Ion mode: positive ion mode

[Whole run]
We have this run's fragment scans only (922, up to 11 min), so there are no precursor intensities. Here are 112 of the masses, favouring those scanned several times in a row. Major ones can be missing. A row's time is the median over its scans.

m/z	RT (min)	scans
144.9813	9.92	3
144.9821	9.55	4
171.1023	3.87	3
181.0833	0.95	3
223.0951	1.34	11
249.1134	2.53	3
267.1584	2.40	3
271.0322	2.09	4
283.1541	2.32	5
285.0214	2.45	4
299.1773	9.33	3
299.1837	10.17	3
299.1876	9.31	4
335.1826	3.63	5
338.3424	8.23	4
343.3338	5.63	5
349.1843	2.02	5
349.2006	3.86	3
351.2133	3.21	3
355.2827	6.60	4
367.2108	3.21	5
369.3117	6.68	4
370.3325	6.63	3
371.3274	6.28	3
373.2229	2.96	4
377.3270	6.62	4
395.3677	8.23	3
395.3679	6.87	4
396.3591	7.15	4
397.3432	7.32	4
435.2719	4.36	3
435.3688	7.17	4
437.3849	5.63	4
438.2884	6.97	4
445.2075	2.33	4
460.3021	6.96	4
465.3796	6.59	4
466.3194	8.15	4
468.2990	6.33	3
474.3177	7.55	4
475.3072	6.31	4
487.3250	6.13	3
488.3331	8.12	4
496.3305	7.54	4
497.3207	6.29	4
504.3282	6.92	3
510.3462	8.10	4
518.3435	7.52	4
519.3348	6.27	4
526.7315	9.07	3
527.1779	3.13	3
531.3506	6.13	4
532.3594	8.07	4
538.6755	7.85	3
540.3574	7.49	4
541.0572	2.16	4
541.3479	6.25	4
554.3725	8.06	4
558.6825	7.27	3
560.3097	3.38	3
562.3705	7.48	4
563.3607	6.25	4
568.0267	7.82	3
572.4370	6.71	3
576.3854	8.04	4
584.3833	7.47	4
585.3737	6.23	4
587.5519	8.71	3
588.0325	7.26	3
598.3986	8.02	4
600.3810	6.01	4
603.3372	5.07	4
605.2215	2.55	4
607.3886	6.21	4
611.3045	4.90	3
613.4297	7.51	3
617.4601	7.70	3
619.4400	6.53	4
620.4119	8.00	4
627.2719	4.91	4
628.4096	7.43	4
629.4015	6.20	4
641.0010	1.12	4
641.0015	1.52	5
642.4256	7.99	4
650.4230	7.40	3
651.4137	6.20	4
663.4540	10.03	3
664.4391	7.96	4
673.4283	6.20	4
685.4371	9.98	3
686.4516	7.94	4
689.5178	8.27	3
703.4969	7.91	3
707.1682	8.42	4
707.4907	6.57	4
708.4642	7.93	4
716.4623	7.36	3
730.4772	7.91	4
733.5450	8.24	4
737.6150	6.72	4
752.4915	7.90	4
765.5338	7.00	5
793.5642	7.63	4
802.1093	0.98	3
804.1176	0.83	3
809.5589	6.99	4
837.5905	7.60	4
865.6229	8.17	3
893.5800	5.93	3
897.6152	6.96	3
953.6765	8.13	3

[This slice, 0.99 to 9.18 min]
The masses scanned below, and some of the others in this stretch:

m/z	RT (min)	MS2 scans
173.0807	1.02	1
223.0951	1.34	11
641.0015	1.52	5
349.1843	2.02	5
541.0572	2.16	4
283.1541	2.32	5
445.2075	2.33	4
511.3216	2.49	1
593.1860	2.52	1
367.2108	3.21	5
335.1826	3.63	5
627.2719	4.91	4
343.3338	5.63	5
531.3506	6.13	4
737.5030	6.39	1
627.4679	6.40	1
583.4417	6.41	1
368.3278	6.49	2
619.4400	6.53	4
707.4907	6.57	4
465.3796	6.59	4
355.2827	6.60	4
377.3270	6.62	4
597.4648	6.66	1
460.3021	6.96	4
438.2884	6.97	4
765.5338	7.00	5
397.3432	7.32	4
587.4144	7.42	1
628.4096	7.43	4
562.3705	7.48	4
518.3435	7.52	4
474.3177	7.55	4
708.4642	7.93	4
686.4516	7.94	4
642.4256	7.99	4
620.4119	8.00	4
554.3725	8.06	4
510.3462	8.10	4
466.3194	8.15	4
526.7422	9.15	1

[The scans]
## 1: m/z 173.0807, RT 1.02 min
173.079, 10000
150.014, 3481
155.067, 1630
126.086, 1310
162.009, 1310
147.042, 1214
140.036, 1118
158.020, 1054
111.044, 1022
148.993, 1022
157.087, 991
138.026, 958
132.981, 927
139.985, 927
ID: Tentative composition C8H13O4+.

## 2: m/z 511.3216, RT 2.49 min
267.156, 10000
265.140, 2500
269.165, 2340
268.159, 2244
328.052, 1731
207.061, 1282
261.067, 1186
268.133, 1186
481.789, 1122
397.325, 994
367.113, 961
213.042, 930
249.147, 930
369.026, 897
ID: Tentative composition C26H48NaO8+. A better scan would help confirm this. Estimated probability 0.68.
Annotated peaks: 249.147 C15H21O3+; 265.140 C13H22NaO4+; 267.156 C13H24NaO4+

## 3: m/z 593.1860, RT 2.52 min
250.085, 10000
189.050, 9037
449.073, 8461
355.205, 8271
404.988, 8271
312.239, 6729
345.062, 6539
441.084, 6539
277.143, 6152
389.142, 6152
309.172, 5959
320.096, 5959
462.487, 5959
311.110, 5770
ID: Tentative composition C26H34NaO14+. Another ion of the same compound would help confirm this.

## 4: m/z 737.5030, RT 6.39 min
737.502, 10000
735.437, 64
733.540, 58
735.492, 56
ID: Tentative composition C36H74NaO13+. Another ion of the same compound would help confirm this.

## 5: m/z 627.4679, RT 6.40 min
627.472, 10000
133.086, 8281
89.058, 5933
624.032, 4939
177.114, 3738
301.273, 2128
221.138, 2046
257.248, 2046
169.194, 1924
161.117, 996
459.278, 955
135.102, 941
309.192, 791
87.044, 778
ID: Low-mass fragments fit 161.117 C8H17O3+, 133.086 C6H13O3+, 87.044 C4H7O2+. Often a marker: 133.086 (polyethylene glycol unit); isomers are possible.

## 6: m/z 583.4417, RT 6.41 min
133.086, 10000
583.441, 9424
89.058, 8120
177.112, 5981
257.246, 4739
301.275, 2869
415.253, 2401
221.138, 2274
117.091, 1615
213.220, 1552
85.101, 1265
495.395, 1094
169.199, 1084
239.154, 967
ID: [M+H]+ of C30H62O10; a weak lead is Polidocanol, CCCCCCCCCCCCOCCOCCOCCOCCOCCOCCOCCOCCOCCO or something close to it. Estimated probability 0.57. Class: Organooxygen compounds.
Annotated peaks: 85.101 C6H13+; 117.091 C6H13O2+; 133.086 C6H13O3+; 177.112 C8H17O4+; 221.138 C10H21O5+; 257.246 C16H33O2+; 415.253 C18H39O10+; 583.441 precursor

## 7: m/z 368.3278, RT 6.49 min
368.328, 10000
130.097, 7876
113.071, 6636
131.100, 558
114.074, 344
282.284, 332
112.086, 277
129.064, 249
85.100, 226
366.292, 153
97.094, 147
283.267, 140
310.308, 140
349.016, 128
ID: Tentative formulas, best first: C21H42N3O2+ 0.71. If right, neutral C21H41N3O2, [M+H]+. Assuming C21H42N3O2+: assigned product ions: 130.097 C5H12N3O+, 113.071 C5H9N2O+.

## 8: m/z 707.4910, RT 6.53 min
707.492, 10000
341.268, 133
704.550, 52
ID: Tentative composition C46H69NaO2P+. A better scan would help confirm this.

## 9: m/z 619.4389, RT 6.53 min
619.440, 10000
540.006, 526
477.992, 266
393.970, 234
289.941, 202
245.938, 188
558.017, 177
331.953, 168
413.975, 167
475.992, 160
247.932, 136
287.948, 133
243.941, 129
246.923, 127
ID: Tentative composition C31H64NaO10+. Another ion of the same compound would help confirm this.

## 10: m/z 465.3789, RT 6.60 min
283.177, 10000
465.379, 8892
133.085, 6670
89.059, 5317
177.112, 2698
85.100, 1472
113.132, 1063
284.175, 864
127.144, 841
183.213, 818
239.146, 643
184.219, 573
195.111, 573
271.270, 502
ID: Likely formula C25H52O7 ([M+H]+, ion C25H53O7+). A better scan would help confirm this. Estimated probability 0.74.
Candidates for C25H52O7 [M+H]+, with the chance of each: CCCCCCCCCCCCCOCCOCCOCCOCCOCCOCCO 0.22; CC(C)CCCCCCCCCCOCCOCCOCCOCCOCCOCCO 0.04; something else 0.74
Annotated peaks: 85.100 C6H13+; 113.132 C8H17+; 465.379 precursor

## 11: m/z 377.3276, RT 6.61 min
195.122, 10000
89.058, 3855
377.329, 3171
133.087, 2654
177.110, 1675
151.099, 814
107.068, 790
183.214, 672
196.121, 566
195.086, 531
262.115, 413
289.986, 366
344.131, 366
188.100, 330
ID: Likely formula C21H44O5 ([M+H]+, ion C21H45O5+). A better scan would help confirm this. Estimated probability 0.72.
Candidates for C21H44O5 [M+H]+, with the chance of each: 2-[2-[2-(2-tridecoxyethoxy)ethoxy]ethoxy]ethanol, CCCCCCCCCCCCCOCCOCCOCCOCCO 0.28; 1-[2-[2-[2-(2-pentoxyethoxy)ethoxy]ethoxy]ethoxy]octane, CCCCCCCCOCCOCCOCCOCCOCCCCC 0.03; 1-[2-[2-[2-(2-hexoxyethoxy)ethoxy]ethoxy]ethoxy]heptane, CCCCCCCOCCOCCOCCOCCOCCCCCC 0.03; something else 0.66
Annotated peaks: 195.122 C8H19O5+; 377.329 precursor

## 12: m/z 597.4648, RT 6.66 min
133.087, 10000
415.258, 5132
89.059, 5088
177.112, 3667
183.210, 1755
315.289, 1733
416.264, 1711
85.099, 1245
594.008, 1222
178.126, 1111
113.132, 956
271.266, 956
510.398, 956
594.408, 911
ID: Low-mass fragments fit 113.132 C8H17+, 89.059 C4H9O2+. Often a marker: 89.059 (polyethylene glycol unit); isomers are possible.

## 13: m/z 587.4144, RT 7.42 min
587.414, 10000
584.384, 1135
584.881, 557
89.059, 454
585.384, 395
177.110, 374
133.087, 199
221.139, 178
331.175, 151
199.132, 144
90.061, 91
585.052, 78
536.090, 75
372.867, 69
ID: Tentative composition C30H60NaO9+.

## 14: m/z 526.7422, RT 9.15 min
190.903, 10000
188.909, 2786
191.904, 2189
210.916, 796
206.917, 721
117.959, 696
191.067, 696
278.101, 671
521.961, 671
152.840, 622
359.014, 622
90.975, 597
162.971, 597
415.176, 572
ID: Reads as inorganic or metal-containing ion. Estimated probability 0.65.

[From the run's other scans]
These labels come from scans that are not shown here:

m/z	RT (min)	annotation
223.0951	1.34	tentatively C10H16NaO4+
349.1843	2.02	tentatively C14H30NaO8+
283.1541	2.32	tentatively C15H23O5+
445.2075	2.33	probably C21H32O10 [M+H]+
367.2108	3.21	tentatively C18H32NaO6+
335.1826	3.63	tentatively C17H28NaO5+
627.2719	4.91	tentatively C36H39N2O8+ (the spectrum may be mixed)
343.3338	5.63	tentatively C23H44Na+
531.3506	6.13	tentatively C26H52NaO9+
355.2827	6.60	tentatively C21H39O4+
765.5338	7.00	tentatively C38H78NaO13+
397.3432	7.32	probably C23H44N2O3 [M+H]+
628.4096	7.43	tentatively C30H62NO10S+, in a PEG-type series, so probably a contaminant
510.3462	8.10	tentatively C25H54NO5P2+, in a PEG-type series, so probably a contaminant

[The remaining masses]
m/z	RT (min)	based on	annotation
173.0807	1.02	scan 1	tentatively C8H13O4+
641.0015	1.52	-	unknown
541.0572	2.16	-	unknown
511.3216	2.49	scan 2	tentatively C26H48NaO8+
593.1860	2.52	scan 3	tentatively C26H34NaO14+
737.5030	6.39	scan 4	tentatively C36H74NaO13+
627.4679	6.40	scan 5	unknown
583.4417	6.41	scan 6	tentatively Polidocanol or an isomer, C30H62O10 [M+H]+, usually a lab contaminant
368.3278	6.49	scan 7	unknown
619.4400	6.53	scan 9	tentatively C31H64NaO10+
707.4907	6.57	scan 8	tentatively C46H69NaO2P+
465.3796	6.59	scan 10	probably C25H52O7 [M+H]+
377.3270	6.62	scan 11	probably C21H44O5 [M+H]+
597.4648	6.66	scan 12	unknown
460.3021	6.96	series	probably an ethoxylated polymer, in a series with steps of C2H4O
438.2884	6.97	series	probably an ethoxylated polymer, in a series with steps of C2H4O
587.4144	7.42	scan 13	tentatively C30H60NaO9+
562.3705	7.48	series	probably an ethoxylated polymer, in a series with steps of C2H4O
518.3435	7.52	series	probably an ethoxylated polymer, in a series with steps of C2H4O
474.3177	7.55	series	probably an ethoxylated polymer, in a series with steps of C2H4O
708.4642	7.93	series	probably an ethoxylated polymer, in a series with steps of C2H4O
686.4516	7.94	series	probably an ethoxylated polymer, in a series with steps of C2H4O
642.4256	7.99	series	probably an ethoxylated polymer, in a series with steps of C2H4O
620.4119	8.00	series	probably an ethoxylated polymer, in a series with steps of C2H4O
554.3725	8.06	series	probably an ethoxylated polymer, in a series with steps of C2H4O
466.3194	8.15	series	probably an ethoxylated polymer, in a series with steps of C2H4O
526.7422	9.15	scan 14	probably an inorganic or metal-containing ion